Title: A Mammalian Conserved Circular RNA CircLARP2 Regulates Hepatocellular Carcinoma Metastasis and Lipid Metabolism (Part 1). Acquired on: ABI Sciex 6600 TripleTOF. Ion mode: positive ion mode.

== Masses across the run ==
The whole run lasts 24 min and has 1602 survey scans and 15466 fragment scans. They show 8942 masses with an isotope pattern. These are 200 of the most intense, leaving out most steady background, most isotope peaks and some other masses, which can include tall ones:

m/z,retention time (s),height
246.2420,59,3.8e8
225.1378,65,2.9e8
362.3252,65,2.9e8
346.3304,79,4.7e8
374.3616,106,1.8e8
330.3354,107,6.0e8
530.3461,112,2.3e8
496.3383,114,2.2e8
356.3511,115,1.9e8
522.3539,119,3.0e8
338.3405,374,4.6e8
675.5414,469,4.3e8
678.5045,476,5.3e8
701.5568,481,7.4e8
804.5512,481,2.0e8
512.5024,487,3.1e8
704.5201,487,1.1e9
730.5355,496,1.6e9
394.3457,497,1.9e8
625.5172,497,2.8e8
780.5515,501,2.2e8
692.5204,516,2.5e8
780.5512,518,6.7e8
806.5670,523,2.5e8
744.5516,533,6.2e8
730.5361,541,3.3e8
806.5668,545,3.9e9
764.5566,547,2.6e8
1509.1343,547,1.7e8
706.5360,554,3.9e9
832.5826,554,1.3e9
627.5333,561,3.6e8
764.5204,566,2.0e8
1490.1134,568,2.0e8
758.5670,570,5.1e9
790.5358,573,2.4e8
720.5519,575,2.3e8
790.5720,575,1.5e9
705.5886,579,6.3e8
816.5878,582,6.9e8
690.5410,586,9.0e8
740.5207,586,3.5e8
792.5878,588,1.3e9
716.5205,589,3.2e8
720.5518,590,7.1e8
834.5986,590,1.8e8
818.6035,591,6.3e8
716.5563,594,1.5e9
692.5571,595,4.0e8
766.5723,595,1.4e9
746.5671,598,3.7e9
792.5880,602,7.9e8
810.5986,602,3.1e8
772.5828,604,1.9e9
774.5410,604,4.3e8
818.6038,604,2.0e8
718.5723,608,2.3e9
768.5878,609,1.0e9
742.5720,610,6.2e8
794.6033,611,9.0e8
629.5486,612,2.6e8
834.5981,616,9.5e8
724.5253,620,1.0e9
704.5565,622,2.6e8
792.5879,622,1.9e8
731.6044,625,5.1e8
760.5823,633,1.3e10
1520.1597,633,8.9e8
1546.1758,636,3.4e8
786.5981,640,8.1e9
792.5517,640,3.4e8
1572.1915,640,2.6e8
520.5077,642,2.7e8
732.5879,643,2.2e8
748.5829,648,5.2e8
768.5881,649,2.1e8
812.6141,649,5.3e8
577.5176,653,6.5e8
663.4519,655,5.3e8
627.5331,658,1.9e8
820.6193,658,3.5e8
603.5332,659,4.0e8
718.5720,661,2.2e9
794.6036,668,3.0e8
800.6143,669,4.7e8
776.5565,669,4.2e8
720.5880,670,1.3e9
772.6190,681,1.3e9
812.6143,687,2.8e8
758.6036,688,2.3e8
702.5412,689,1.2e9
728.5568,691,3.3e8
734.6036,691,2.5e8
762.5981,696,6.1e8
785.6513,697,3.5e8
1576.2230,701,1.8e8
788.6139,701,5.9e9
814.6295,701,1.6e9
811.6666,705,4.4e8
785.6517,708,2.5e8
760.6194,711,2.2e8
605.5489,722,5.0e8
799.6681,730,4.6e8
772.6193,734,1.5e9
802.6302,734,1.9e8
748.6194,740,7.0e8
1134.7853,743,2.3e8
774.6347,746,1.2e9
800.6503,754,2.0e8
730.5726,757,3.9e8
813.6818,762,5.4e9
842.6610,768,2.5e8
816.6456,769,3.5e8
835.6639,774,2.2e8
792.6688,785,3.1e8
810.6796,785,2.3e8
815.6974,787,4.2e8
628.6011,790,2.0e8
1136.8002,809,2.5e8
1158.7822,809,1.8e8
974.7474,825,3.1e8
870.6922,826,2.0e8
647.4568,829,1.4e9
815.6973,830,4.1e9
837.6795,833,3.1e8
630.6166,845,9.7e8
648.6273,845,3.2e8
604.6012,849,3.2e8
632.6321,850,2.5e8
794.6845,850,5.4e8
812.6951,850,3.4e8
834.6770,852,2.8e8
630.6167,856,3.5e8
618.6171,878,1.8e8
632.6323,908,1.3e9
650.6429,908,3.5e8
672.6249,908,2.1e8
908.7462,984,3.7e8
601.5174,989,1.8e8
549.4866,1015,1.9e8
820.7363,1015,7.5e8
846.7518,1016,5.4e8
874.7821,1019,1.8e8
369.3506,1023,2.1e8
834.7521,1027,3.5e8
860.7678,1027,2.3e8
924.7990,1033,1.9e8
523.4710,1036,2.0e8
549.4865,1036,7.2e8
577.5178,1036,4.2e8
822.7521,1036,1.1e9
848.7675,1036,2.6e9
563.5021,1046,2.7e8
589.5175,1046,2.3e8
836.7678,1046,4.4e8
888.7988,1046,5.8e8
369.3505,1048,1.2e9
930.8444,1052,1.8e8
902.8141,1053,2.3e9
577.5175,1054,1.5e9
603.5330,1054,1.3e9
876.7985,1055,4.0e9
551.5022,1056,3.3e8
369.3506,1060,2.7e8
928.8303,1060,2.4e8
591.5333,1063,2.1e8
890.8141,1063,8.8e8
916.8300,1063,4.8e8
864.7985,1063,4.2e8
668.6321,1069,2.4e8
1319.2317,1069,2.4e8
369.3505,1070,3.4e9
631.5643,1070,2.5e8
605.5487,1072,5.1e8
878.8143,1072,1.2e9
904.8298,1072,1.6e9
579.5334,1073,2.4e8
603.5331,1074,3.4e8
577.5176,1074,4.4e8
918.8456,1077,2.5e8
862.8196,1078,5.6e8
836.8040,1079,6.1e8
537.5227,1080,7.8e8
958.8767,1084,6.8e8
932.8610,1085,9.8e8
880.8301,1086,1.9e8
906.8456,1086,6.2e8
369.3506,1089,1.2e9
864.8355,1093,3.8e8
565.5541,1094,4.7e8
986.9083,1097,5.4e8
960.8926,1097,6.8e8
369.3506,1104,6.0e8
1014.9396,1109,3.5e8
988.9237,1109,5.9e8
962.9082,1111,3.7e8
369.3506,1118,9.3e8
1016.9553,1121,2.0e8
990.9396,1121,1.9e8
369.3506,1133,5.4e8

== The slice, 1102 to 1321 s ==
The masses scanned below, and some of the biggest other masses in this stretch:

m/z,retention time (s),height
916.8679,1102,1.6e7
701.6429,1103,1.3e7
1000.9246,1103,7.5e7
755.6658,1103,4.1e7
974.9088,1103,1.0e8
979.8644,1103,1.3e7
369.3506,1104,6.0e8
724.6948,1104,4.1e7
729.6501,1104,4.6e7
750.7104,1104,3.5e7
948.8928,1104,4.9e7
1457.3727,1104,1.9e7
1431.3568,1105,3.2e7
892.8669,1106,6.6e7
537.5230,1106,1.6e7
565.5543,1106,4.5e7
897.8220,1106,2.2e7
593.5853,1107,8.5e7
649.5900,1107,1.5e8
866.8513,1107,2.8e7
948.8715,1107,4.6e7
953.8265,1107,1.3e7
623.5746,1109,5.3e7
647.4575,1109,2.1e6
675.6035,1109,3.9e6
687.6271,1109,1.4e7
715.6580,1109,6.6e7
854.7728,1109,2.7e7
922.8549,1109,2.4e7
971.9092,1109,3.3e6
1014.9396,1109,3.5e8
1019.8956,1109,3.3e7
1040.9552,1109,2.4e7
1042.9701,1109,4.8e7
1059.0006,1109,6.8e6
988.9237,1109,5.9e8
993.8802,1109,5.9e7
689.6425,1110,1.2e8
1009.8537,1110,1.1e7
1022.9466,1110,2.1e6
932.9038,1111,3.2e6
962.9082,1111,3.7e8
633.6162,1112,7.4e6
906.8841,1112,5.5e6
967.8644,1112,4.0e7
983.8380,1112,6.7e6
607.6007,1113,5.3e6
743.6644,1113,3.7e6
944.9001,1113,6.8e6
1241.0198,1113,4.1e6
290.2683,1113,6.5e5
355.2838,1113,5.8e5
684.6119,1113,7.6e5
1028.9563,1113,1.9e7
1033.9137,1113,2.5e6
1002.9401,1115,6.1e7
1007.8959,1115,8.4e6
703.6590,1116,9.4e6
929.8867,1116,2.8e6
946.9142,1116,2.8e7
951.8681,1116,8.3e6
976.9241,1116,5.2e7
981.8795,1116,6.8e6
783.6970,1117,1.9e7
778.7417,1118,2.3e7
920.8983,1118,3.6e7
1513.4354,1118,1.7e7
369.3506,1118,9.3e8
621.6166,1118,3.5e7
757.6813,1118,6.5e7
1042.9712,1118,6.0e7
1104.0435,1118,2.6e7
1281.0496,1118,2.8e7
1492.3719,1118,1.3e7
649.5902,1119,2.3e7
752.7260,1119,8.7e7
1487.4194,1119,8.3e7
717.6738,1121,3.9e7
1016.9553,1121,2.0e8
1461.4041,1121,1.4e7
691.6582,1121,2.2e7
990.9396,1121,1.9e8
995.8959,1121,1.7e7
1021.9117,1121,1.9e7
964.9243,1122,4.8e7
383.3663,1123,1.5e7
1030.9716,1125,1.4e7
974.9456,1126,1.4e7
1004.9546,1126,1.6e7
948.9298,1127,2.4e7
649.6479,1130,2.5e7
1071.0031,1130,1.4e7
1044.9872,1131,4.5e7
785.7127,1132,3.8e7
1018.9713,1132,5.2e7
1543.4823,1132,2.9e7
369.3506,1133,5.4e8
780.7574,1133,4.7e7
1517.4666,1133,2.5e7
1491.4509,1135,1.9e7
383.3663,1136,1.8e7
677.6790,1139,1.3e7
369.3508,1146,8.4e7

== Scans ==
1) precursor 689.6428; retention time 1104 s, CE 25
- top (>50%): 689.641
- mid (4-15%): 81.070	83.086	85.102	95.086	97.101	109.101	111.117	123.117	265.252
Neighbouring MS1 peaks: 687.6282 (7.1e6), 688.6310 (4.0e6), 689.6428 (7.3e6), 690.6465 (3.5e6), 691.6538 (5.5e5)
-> Tentative composition C45H85O4+. Estimated probability 0.88.
Fragment ions: 689.641 precursor | 265.252 C18H33O+ | 123.117 C9H15+ | 111.117 C8H15+ | 109.101 C8H13+ | 97.101 C7H13+ | 95.086 C7H11+ | 85.102 C6H13+ | 83.086 C6H11+ | 81.070 C6H9+

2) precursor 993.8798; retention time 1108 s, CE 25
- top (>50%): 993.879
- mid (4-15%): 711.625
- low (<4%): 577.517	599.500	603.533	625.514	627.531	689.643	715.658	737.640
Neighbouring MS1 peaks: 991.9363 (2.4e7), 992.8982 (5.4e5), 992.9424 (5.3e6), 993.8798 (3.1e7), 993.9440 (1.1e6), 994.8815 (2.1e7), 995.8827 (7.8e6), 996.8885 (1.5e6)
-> Ion C63H118NaO6+, likely [M+Na]+ of C63H118O6; structure open. Estimated probability 0.86. Likely class: Glycerolipids.
Fragment ions: 993.879 precursor | 737.640 C47H86NaO4+ | 715.658 C45H88NaO4+ | 711.625 C45H84NaO4+ | 627.531 C39H72NaO4+ | 599.500 C37H68NaO4+ | 577.517 C35H70NaO4+

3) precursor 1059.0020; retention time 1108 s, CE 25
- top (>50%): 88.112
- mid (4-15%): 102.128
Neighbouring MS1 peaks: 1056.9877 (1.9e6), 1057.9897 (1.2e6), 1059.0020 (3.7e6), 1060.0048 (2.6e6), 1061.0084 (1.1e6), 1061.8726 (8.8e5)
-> Tentative composition C68H132NO6+. Estimated probability 0.72.

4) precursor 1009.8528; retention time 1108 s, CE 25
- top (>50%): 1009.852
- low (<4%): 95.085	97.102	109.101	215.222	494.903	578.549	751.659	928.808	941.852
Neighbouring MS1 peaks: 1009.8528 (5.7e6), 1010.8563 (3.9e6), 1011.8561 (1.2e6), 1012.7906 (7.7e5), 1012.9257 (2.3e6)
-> Elutes with scan 2, and together they fit one molecule, C63H118O6, as [M+Na]+ there and [M+K]+ here. The ion is then C63H118KO6+.

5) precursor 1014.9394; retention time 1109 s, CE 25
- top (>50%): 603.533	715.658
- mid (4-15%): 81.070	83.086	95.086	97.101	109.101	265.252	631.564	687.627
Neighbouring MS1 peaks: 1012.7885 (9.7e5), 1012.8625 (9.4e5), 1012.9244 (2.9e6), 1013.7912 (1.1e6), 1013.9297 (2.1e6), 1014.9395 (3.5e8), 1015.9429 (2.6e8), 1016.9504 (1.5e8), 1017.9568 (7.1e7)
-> Lipid: TG 62:3 (C65H120O6, [M+NH4]+).
Fragment ions: 715.658 C47H87O4+ | 687.627 C45H83O4+ | 603.533 C39H71O4+ | 265.252 C18H33O+ | 109.101 C8H13+ | 97.101 C7H13+ | 95.086 C7H11+ | 83.086 C6H11+ | 81.070 C6H9+

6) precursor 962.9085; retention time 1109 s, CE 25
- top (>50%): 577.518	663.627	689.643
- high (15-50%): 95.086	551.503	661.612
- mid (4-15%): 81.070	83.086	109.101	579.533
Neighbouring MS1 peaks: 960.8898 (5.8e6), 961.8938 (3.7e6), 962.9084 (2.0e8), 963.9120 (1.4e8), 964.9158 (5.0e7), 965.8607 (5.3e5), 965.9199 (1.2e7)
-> Lipid: TG 58:1 (C61H116O6, [M+NH4]+).
Fragment ions: 689.643 C45H85O4+ | 663.627 C43H83O4+ | 661.612 C43H81O4+ | 579.533 C37H71O4+ | 577.518 C37H69O4+ | 551.503 C35H67O4+ | 109.101 C8H13+ | 95.086 C7H11+ | 83.086 C6H11+ | 81.070 C6H9+

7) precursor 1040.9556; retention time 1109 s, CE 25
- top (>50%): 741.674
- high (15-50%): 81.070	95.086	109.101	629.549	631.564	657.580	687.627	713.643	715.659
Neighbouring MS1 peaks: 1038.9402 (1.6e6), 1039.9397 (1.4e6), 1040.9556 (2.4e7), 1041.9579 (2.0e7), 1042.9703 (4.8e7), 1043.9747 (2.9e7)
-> Tentative composition C67H126NO6+.
Fragment ions: 741.674 C49H89O4+ | 715.659 C47H87O4+ | 713.643 C47H85O4+ | 687.627 C45H83O4+ | 657.580 C43H77O4+ | 631.564 C41H75O4+ | 629.549 C41H73O4+ | 109.101 C8H13+ | 95.086 C7H11+ | 81.070 C6H9+

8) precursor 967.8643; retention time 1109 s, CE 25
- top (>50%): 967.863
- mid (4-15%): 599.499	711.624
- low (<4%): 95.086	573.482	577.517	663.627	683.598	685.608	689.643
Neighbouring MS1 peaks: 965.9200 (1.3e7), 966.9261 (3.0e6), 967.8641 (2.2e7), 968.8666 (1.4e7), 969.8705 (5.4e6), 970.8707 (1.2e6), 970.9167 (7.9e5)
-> Elutes with scan 6, and together they fit one molecule, C61H116O6, as [M+NH4]+ there and [M+Na]+ here. That would make the ion C61H116NaO6+.
Fragment ions: 967.863 precursor | 711.624 C45H84NaO4+ | 663.627 C41H84NaO4+ | 599.499 C37H68NaO4+ | 577.517 C35H70NaO4+ | 95.086 C7H11+

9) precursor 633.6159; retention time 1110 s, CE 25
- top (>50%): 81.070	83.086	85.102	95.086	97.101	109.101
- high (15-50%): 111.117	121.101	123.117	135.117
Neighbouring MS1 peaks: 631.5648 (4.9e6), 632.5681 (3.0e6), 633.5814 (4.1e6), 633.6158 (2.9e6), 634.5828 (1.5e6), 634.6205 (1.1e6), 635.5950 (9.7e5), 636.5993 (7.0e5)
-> Tentative formulas, best first: C42H81O3+, score 0.89. Top candidate: [M+H]+ of C42H80O3. Assuming C42H81O3+: fragment formulas: 135.117 C10H15+, 123.117 C9H15+, 121.101 C9H13+, 111.117 C8H15+, 109.101 C8H13+, 97.101 C7H13+, 95.086 C7H11+, 85.102 C6H13+, 83.086 C6H11+, 81.070 C6H9+. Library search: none. The spectrum may be mixed.

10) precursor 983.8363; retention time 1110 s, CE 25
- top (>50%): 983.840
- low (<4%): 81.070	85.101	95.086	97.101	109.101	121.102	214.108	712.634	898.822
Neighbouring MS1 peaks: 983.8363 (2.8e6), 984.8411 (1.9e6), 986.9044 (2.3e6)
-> Comes out with scan 6, and the two masses fit one molecule, C61H116O6, as [M+NH4]+ there and [M+K]+ here. So this ion is probably C61H116KO6+.

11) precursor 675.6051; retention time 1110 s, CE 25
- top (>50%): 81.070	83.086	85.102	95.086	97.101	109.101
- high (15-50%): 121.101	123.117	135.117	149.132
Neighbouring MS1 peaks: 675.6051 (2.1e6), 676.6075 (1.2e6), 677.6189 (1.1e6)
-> Tentative formulas, best first: C47H79O2+, score 0.86. Top candidate: [M+H]+ of C47H78O2. Assuming C47H79O2+: assigned product ions: 149.132 C11H17+, 135.117 C10H15+, 123.117 C9H15+, 121.101 C9H13+, 109.101 C8H13+, 97.101 C7H13+, 95.086 C7H11+, 85.102 C6H13+, 83.086 C6H11+, 81.070 C6H9+. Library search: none.

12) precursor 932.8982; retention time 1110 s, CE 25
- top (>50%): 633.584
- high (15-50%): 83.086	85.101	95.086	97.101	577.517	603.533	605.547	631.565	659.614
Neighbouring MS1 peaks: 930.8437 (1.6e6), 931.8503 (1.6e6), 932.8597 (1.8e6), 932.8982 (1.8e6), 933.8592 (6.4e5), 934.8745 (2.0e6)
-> Tentative composition C60H118NO5+. Another ion of the same compound would help confirm this.

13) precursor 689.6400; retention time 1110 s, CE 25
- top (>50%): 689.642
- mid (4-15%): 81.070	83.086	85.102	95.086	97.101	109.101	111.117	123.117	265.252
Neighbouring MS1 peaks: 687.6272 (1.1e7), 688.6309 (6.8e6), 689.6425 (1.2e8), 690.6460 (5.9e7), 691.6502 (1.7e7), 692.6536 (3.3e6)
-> Appears at about the same time as scan 6, whose fragments include this mass, so it may be a piece formed before the scan. Going by this scan only: Ion C45H85O4+, likely [M+H-H2O]+ of C45H86O5; structure open. Estimated probability 0.88.
Fragment ions: 689.642 precursor | 265.252 C18H33O+ | 123.117 C9H15+ | 111.117 C8H15+ | 109.101 C8H13+ | 97.101 C7H13+ | 95.086 C7H11+ | 85.102 C6H13+ | 83.086 C6H11+ | 81.070 C6H9+

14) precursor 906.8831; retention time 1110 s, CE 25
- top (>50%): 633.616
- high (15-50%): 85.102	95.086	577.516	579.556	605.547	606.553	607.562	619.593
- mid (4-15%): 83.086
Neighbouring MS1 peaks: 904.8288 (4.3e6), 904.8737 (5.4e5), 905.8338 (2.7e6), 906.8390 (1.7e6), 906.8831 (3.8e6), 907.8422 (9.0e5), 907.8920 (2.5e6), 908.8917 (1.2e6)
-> Fragments with one fitting formula: 95.086 C7H11+, 85.102 C6H13+, 83.086 C6H11+. No confident formula. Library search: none.

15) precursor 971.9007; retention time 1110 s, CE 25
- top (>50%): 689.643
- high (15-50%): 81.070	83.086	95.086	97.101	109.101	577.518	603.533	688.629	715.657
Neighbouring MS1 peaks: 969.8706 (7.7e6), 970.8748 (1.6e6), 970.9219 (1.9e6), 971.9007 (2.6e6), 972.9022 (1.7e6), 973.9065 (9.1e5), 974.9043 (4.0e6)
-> Tentative composition C63H119O6+.
Fragment ions: 689.643 C45H85O4+ | 577.518 C37H69O4+ | 109.101 C8H13+ | 97.101 C7H13+ | 95.086 C7H11+ | 83.086 C6H11+ | 81.070 C6H9+

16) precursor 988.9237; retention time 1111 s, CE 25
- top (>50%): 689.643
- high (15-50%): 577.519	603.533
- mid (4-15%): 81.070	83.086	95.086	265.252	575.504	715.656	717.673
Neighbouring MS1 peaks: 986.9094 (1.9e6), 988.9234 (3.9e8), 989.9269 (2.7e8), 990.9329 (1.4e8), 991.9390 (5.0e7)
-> Appears at about the same time as scan 2, and together they fit one molecule, C63H118O6, as [M+Na]+ there and [M+NH4]+ here. triacylglycerol; TG 60:2; C63H118O6; [M+NH4]+. Sum composition; the individual chains are not resolved.
Fragment ions: 689.643 C45H85O4+ | 603.533 C39H71O4+ | 577.519 C37H69O4+ | 575.504 C37H67O4+ | 265.252 C18H33O+ | 95.086 C7H11+ | 83.086 C6H11+ | 81.070 C6H9+

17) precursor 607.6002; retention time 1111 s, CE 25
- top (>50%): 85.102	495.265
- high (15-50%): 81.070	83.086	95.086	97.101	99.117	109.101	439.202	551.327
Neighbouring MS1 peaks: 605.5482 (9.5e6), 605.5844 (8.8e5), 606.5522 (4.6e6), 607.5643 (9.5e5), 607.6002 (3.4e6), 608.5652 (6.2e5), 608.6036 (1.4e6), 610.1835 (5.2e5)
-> Fragments with one fitting formula: 109.101 C8H13+, 99.117 C7H15+, 97.101 C7H13+, 95.086 C7H11+, 85.102 C6H13+, 83.086 C6H11+, 81.070 C6H9+. No confident formula. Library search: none.

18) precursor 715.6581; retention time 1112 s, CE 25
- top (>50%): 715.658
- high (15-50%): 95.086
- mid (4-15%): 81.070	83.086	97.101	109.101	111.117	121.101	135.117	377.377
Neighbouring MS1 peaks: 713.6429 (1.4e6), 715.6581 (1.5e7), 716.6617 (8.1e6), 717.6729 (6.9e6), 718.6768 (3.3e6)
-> Comes out with scan 5, which has this ion among its fragments, so it may be a piece broken off in the ion source. From this scan alone: The ion is C47H87O4+. Estimated probability 0.97. Likely class: Glycerolipids.
Fragment ions: 715.658 precursor | 377.377 C26H49O+ | 135.117 C10H15+ | 121.101 C9H13+ | 111.117 C8H15+ | 109.101 C8H13+ | 97.101 C7H13+ | 95.086 C7H11+ | 83.086 C6H11+ | 81.070 C6H9+

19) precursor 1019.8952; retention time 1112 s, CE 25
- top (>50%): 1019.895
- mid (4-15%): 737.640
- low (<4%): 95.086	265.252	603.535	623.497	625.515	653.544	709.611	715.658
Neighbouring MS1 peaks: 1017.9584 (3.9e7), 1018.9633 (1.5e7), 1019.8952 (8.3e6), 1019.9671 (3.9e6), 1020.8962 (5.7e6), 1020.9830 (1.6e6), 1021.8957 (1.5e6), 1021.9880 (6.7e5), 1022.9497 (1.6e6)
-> Appears at about the same time as scan 5, and the two masses fit one molecule, C65H120O6, as [M+NH4]+ there and [M+Na]+ here. That would make the ion C65H120NaO6+.
Fragment ions: 1019.895 precursor | 715.658 C45H88NaO4+ | 625.515 C39H70NaO4+ | 603.535 C39H71O4+ | 95.086 C7H11+

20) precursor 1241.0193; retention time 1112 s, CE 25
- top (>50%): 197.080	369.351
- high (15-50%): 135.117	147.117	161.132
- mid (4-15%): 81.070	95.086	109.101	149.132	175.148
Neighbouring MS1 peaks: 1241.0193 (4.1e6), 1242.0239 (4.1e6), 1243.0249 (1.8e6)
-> Fragments with one fitting formula: 161.132 C12H17+, 149.132 C11H17+, 147.117 C11H15+, 135.117 C10H15+, 109.101 C8H13+, 95.086 C7H11+, 81.070 C6H9+. No confident formula. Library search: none.

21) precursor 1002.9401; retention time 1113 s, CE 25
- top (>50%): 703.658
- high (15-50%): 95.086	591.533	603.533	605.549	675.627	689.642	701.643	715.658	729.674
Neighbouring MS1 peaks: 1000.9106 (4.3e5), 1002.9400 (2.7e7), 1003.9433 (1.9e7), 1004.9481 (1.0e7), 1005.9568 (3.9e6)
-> [M+NH4]+ of TG 61:2, C64H120O6 (rule-based lipid annotation).
Fragment ions: 729.674 C48H89O4+ | 715.658 C47H87O4+ | 703.658 C46H87O4+ | 701.643 C46H85O4+ | 689.642 C45H85O4+ | 675.627 C44H83O4+ | 605.549 C39H73O4+ | 603.533 C39H71O4+ | 591.533 C38H71O4+ | 95.086 C7H11+

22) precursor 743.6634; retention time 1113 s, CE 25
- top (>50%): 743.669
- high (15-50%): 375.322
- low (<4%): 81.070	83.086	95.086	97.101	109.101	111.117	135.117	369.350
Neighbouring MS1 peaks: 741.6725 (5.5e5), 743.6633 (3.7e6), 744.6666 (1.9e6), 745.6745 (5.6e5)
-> Tentative formulas, best first: C47H87N2O4+, score 0.57. Assuming C47H87N2O4+: fragments: 375.322 C20H43N2O4+, 135.117 C10H15+, 111.117 C8H15+, 109.101 C8H13+, 97.101 C7H13+, 95.086 C7H11+, 83.086 C6H11+, 81.070 C6H9+. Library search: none.

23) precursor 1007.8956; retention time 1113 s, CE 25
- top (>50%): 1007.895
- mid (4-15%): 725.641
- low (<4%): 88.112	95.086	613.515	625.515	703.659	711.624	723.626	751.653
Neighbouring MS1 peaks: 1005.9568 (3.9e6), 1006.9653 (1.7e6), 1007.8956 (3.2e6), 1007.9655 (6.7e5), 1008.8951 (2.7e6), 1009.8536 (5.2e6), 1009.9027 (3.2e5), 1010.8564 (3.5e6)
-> Comes out with scan 21, and together they fit one molecule, C64H120O6, as [M+NH4]+ there and [M+Na]+ here. So this ion is probably C64H120NaO6+.
Fragment ions: 1007.895 precursor | 725.641 C46H86NaO4+ | 723.626 C46H84NaO4+ | 711.624 C45H84NaO4+ | 625.515 C39H70NaO4+ | 613.515 C38H70NaO4+ | 95.086 C7H11+

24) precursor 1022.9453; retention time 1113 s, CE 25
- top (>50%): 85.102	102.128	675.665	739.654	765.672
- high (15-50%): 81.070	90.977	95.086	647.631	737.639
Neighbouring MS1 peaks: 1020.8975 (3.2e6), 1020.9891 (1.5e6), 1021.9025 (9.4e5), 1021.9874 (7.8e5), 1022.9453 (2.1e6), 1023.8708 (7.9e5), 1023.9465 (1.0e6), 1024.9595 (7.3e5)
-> Tentative composition C67H124NO5+. Another ion of the same compound would help confirm this. Estimated probability 0.56.
Fragment ions: 675.665 C45H87O3+ | 102.128 C6H16N+ | 95.086 C7H11+ | 85.102 C6H13+ | 81.070 C6H9+

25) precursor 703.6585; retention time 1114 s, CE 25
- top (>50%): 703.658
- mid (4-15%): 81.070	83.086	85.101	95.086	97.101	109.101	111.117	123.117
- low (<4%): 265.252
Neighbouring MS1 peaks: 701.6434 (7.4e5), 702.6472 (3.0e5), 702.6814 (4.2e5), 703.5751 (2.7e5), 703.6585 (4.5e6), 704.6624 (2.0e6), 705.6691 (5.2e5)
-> Appears at about the same time as scan 21, whose fragments include this mass, so it may be a piece formed before the scan. Without that clue: Tentative composition C46H87O4+. Estimated probability 0.74.
Fragment ions: 703.658 precursor | 265.252 C18H33O+ | 123.117 C9H15+ | 111.117 C8H15+ | 109.101 C8H13+ | 97.101 C7H13+ | 95.086 C7H11+ | 85.101 C6H13+ | 83.086 C6H11+ | 81.070 C6H9+

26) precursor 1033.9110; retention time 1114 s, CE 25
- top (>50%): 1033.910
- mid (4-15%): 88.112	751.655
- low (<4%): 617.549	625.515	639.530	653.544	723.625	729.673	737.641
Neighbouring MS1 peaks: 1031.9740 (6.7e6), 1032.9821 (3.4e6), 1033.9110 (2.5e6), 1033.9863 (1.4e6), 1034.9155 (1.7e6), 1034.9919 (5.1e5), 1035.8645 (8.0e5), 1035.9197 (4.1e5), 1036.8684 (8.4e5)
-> Tentative composition C66H122NaO6+. Another ion of the same compound would help confirm this. Estimated probability 0.85.
Fragment ions: 1033.910 precursor | 737.641 C47H86NaO4+ | 729.673 C46H90NaO4+ | 723.625 C46H84NaO4+ | 625.515 C39H70NaO4+

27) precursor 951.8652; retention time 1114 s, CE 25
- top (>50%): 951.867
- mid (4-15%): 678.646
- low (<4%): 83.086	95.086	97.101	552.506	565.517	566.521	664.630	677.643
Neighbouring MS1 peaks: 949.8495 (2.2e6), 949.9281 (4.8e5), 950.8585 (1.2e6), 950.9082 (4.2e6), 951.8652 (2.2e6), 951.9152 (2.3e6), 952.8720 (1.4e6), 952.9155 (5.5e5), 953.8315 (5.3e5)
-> Tentative composition C61H116NaO5+. Another ion of the same compound would help confirm this. Estimated probability 0.77. The spectrum may be mixed.
Fragment ions: 951.867 precursor | 565.517 C34H70NaO4+ | 97.101 C7H13+ | 95.086 C7H11+ | 83.086 C6H11+

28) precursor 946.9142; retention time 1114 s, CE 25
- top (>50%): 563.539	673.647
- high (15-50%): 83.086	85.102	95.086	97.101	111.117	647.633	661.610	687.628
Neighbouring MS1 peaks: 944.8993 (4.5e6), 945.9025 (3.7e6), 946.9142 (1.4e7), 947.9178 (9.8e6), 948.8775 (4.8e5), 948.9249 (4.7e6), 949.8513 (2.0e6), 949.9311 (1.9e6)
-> Comes out with scan 27, and together they fit one molecule, C61H116O5, as [M+Na]+ there and [M+NH4]+ here. So this ion is probably C61H120NO5+.
Fragment ions: 673.647 C45H85O3+ | 647.633 C43H83O3+ | 563.539 C37H71O3+ | 111.117 C8H15+ | 97.101 C7H13+ | 95.086 C7H11+ | 85.102 C6H13+ | 83.086 C6H11+

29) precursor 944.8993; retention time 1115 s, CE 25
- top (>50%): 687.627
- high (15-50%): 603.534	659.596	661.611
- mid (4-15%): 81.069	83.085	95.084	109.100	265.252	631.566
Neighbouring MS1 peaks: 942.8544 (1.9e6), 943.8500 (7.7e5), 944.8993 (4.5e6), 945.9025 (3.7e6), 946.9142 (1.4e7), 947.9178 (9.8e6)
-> Tentative composition C61H118NO5+. Another ion of the same compound would help confirm this. Estimated probability 0.84.
Fragment ions: 687.627 C45H83O4+ | 661.611 C43H81O4+ | 659.596 C43H79O4+ | 631.566 C41H75O4+ | 603.534 C39H71O4+ | 265.252 C18H33O+ | 83.085 C6H11+ | 81.069 C6H9+

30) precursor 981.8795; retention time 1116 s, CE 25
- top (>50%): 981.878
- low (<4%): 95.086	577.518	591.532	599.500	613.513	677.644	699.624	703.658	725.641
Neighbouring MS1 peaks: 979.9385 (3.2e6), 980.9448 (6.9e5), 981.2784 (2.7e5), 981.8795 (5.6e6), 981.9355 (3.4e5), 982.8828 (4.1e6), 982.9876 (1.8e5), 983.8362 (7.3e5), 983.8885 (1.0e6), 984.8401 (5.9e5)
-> Ion C62H118NaO6+, likely [M+Na]+ of C62H118O6; structure open. Estimated probability 0.86. Likely class: Glycerolipids.
Fragment ions: 981.878 precursor | 725.641 C46H86NaO4+ | 599.500 C37H68NaO4+ | 591.532 C36H72NaO4+ | 95.086 C7H11+

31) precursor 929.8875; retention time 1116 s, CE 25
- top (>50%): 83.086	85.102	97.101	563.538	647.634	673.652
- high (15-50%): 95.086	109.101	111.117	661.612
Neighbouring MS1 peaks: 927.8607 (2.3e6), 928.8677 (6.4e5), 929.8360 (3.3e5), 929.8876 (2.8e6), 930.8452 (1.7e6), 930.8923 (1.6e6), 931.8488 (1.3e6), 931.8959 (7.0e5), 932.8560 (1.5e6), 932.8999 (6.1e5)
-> Elutes with scan 27, and together they fit one molecule, C61H116O5, as [M+Na]+ there and [M+H]+ here. The ion is then C61H117O5+.
Fragment ions: 673.652 C45H85O3+ | 661.612 C43H81O4+ | 647.634 C43H83O3+ | 563.538 C37H71O3+ | 111.117 C8H15+ | 109.101 C8H13+ | 97.101 C7H13+ | 95.086 C7H11+ | 85.102 C6H13+ | 83.086 C6H11+

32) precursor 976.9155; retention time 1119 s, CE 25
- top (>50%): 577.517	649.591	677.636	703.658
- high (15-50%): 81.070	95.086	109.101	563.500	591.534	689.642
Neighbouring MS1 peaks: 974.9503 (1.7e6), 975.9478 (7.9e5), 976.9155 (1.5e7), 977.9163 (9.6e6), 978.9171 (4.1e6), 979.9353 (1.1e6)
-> Appears at about the same time as scan 30, and together they fit one molecule, C62H118O6, as [M+Na]+ there and [M+NH4]+ here. From this scan alone: Tentative composition C62H120NO6+. The selected precursor is its M+2 isotope peak.

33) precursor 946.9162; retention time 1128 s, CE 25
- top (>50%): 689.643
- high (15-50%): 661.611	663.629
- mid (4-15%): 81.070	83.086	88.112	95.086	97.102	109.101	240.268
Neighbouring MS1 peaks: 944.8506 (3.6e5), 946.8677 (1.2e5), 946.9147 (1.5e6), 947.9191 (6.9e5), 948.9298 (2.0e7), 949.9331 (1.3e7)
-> Comes out with scan 31, and together they fit one molecule, C61H116O5, as [M+H]+ there and [M+NH4]+ here. The ion is then C61H120NO5+.
Fragment ions: 689.643 C45H85O4+ | 663.629 C43H83O4+ | 240.268 C16H34N+ | 109.101 C8H13+ | 97.102 C7H13+ | 95.086 C7H11+ | 88.112 C5H14N+ | 83.086 C6H11+ | 81.070 C6H9+

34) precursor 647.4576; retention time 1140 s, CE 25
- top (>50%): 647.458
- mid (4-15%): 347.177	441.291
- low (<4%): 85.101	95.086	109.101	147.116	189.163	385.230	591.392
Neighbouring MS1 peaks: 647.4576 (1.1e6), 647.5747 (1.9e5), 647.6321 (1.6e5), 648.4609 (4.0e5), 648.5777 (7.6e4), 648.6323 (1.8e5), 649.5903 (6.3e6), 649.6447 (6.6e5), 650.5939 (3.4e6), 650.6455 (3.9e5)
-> Ion C42H64O3P+, likely [M+H]+ of C42H63O3P; structure open. Estimated probability 0.91. Likely class: Benzene and substituted derivatives.
Fragment ions: 647.458 precursor | 347.177 C20H28O3P+ | 189.163 C14H21+ | 147.116 C11H15+ | 109.101 C8H13+ | 95.086 C7H11+ | 85.101 C6H13+

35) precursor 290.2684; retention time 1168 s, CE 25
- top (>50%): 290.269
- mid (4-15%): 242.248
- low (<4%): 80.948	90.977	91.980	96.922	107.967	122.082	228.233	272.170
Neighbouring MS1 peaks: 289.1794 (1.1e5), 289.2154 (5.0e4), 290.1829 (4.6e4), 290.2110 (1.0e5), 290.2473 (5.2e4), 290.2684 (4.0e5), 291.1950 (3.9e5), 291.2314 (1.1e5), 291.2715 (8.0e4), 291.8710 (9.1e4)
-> Tentative composition C16H36NO3+. Estimated probability 0.60.
Fragment ions: 290.269 precursor | 242.248 C15H32NO+ | 228.233 C14H30NO+ | 122.082 C4H12NO3+

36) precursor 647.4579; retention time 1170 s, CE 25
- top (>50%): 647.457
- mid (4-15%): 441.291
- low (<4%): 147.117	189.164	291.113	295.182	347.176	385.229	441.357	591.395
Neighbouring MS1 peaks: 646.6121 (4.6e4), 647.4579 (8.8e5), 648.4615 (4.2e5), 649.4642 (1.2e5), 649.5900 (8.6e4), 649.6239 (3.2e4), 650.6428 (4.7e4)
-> Tentatively Irgafos 168, CC(C)(C)c1ccc(OP(Oc2ccc(C(C)(C)C)cc2C(C)(C)C)Oc2ccc(C(C)(C)C)cc2C(C)(C)C)c(C(C)(C)C)c1 or a related isomer (C42H63O3P, [M+H]+). Estimated probability 0.54. Likely class: Benzene and substituted derivatives.
Chance of each structure for C42H63O3P [M+H]+: Irgafos 168, CC(C)(C)c1ccc(OP(Oc2ccc(C(C)(C)C)cc2C(C)(C)C)Oc2ccc(C(C)(C)C)cc2C(C)(C)C)c(C(C)(C)C)c1: 0.40 | tris(3,5-ditert-butylphenyl) phosphite, CC(C)(C)c1cc(OP(Oc2cc(C(C)(C)C)cc(C(C)(C)C)c2)Oc2cc(C(C)(C)C)cc(C(C)(C)C)c2)cc(C(C)(C)C)c1: 0.07 | none of these: 0.53
Fragment ions: 647.457 precursor | 591.395 C38H56O3P+ | 347.176 C20H28O3P+ | 189.164 C14H21+ | 147.117 C11H15+

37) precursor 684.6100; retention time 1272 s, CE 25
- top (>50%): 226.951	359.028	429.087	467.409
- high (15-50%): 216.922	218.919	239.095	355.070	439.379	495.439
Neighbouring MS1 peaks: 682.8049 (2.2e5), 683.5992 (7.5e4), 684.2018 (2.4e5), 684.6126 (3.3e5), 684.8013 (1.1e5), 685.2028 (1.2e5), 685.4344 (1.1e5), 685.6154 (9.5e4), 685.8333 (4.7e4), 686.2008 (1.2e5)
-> Reads as siloxane background ion. Estimated probability 0.95. The spectrum may be mixed.

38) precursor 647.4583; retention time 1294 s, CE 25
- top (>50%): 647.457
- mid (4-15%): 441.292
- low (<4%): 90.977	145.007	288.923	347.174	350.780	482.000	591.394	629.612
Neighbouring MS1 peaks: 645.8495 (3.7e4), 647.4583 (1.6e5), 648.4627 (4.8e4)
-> Tentative composition C42H64O3P+. This scan alone may not settle the call.

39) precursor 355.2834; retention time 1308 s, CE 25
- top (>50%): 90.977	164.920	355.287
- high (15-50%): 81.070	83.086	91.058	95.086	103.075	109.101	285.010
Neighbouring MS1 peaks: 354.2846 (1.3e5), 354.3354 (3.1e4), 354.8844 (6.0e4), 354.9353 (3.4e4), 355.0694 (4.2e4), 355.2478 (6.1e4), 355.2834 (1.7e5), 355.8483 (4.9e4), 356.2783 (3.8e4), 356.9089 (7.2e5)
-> Fragments with one fitting formula: 109.101 C8H13+, 103.075 C5H11O2+, 95.086 C7H11+, 83.086 C6H11+, 81.070 C6H9+. No confident formula. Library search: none. The spectrum may be mixed.

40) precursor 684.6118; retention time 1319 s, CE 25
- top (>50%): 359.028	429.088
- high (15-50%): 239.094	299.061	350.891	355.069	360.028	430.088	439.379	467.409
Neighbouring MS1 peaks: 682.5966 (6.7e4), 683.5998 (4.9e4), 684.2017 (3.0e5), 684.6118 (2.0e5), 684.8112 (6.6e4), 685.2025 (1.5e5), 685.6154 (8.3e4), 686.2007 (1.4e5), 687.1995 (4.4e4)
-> Reads as siloxane background ion. Estimated probability 0.95. The spectrum may be mixed.

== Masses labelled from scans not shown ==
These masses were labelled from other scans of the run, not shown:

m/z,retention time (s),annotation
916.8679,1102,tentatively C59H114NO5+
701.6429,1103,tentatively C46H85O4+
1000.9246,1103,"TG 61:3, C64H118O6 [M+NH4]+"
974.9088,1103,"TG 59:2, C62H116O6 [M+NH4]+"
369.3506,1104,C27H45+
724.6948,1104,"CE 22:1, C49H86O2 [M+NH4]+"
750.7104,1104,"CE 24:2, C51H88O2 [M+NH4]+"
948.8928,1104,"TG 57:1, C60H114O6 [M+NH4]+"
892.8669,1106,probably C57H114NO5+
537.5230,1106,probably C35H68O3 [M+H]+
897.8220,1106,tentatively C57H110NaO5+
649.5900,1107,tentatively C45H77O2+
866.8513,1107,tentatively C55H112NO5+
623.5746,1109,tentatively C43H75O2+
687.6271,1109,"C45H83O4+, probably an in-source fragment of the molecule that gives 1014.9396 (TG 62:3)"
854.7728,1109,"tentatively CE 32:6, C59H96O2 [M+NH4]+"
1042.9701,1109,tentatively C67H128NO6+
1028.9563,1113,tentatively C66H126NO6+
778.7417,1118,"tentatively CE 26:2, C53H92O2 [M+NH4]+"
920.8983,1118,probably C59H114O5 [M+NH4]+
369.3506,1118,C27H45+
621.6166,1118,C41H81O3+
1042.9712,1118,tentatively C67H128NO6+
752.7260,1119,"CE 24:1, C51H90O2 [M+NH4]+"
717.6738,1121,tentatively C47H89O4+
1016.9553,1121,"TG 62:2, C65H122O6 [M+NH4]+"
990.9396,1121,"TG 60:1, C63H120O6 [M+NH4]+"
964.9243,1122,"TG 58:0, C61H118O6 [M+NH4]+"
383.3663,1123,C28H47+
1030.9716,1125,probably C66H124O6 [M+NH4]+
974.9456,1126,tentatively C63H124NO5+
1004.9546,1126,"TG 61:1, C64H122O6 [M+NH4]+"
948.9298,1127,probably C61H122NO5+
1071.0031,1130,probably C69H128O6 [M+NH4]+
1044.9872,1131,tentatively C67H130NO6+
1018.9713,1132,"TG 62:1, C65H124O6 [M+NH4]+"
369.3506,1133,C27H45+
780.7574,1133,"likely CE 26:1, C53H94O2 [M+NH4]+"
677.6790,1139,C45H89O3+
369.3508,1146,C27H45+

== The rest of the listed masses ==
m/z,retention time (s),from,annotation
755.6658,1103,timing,probably [M+Na]+ of the molecule that gives 750.7104 (CE 24:2)
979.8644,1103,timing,probably [M+Na]+ of the molecule that gives 974.9088 (TG 59:2)
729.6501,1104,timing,probably [M+Na]+ of the molecule that gives 724.6948 (CE 22:1)
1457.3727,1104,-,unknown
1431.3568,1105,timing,probably [2M+NH4]+ of the molecule that gives 724.6948 (CE 22:1)
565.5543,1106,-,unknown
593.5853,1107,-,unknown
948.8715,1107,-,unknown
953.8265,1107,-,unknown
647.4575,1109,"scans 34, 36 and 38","tentatively Irgafos 168 or an isomer, C42H63O3P [M+H]+, usually a lab contaminant"
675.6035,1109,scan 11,unknown
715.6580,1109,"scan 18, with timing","C47H87O4+, probably an in-source fragment of the molecule that gives 1014.9396 (TG 62:3)"
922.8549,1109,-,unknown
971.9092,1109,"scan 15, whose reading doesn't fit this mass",unknown
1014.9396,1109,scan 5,"TG 62:3, C65H120O6 [M+NH4]+"
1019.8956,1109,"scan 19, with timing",probably [M+Na]+ of the molecule that gives 1014.9396 (TG 62:3)
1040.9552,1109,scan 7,tentatively C67H126NO6+
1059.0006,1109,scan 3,tentatively C68H132NO6+
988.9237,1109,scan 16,"TG 60:2, C63H118O6 [M+NH4]+"
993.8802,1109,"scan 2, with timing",probably [M+Na]+ of the molecule that gives 988.9237 (TG 60:2)
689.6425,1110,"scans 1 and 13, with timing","C45H85O4+, probably an in-source fragment of the molecule that gives 988.9237 (TG 60:2)"
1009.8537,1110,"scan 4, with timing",probably [M+K]+ of the molecule that gives 988.9237 (TG 60:2)
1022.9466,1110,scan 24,tentatively C67H124NO5+
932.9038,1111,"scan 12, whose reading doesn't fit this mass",unknown
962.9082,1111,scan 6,"TG 58:1, C61H116O6 [M+NH4]+"
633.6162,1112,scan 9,unknown
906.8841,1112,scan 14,unknown
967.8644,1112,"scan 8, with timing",probably [M+Na]+ of the molecule that gives 962.9082 (TG 58:1)
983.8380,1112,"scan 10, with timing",probably [M+K]+ of the molecule that gives 962.9082 (TG 58:1)
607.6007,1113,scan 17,unknown
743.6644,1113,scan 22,unknown
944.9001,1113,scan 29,tentatively C61H118NO5+
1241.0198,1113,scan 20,unknown
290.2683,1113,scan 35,tentatively C16H36NO3+
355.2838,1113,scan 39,unknown
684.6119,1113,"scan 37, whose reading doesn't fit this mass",unknown
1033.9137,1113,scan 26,tentatively C66H122NaO6+
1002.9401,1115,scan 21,"TG 61:2, C64H120O6 [M+NH4]+"
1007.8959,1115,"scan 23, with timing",probably [M+Na]+ of the molecule that gives 1002.9401 (TG 61:2)
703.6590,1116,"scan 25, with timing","C46H87O4+, probably an in-source fragment of the molecule that gives 1002.9401 (TG 61:2)"
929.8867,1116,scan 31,probably C61H116O5 [M+H]+
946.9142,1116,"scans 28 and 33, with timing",probably [M+NH4]+ of the molecule that gives 929.8867 (C61H116O5)
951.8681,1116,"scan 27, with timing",probably [M+Na]+ of the molecule that gives 929.8867 (C61H116O5)
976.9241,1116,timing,probably [M+NH4]+ of the molecule that gives 981.8795 (C62H118O6)
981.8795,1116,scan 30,probably C62H118O6 [M+Na]+
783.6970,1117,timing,probably [M+Na]+ of the molecule that gives 778.7417 (tentatively CE 26:2)
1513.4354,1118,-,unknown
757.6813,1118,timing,probably [M+Na]+ of the molecule that gives 752.7260 (CE 24:1)
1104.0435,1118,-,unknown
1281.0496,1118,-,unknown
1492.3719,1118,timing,probably [2M+Na]+ of the molecule that gives 752.7260 (CE 24:1)
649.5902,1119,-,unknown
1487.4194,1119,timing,probably [2M+NH4]+ of the molecule that gives 752.7260 (CE 24:1)
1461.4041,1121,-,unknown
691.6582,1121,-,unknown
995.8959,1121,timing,probably [M+Na]+ of the molecule that gives 990.9396 (TG 60:1)
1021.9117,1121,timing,probably [M+Na]+ of the molecule that gives 1016.9553 (TG 62:2)
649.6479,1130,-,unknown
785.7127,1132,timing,probably [M+Na]+ of the molecule that gives 780.7574 (likely CE 26:1)
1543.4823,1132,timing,probably [2M+NH4]+ of the molecule that gives 780.7574 (likely CE 26:1)
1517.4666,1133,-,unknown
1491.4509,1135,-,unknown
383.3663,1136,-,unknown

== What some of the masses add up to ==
- At 1103 s, 2 masses probably come from one molecule, TG 59:2 (C62H116O6): 974.9088 [M+NH4]+ and 979.8644 [M+Na]+.
- At 1104 s, 3 masses probably come from one molecule, CE 22:1 (C49H86O2): 724.6948 [M+NH4]+, 729.6501 [M+Na]+ and 1431.3568 [2M+NH4]+.
- At 1104 s, 2 masses probably come from one molecule, CE 24:2 (C51H88O2): 750.7104 [M+NH4]+ and 755.6658 [M+Na]+.
- At 1109 s, 4 masses probably come from one molecule, TG 62:3 (C65H120O6): 1014.9396 [M+NH4]+, 1019.8956 [M+Na]+, 687.6271 fragment and 715.6580 fragment.
- At 1109 s, 4 masses probably come from one molecule, TG 60:2 (C63H118O6): 988.9237 [M+NH4]+, 993.8802 [M+Na]+, 1009.8537 [M+K]+ and 689.6425 fragment.
- At 1111 s, 3 masses probably come from one molecule, TG 58:1 (C61H116O6): 962.9082 [M+NH4]+, 967.8644 [M+Na]+ and 983.8380 [M+K]+.
- At 1115 s, 3 masses probably come from one molecule, TG 61:2 (C64H120O6): 1002.9401 [M+NH4]+, 1007.8959 [M+Na]+ and 703.6590 fragment.
- At 1116 s, 2 masses probably come from one molecule, C62H118O6: 981.8795 [M+Na]+ and 976.9241 [M+NH4]+.
- At 1116 s, 3 masses probably come from one molecule, C61H116O5: 929.8867 [M+H]+, 951.8681 [M+Na]+ and 946.9142 [M+NH4]+.
- At 1118 s, 2 masses probably come from one molecule, tentatively CE 26:2 (C53H92O2): 778.7417 [M+NH4]+ and 783.6970 [M+Na]+.
- At 1119 s, 4 masses probably come from one molecule, CE 24:1 (C51H90O2): 752.7260 [M+NH4]+, 757.6813 [M+Na]+, 1492.3719 [2M+Na]+ and 1487.4194 [2M+NH4]+.
- At 1121 s, 2 masses probably come from one molecule, TG 62:2 (C65H122O6): 1016.9553 [M+NH4]+ and 1021.9117 [M+Na]+.
- At 1121 s, 2 masses probably come from one molecule, TG 60:1 (C63H120O6): 990.9396 [M+NH4]+ and 995.8959 [M+Na]+.
- At 1133 s, 3 masses probably come from one molecule, likely CE 26:1 (C53H94O2): 780.7574 [M+NH4]+, 785.7127 [M+Na]+ and 1543.4823 [2M+NH4]+.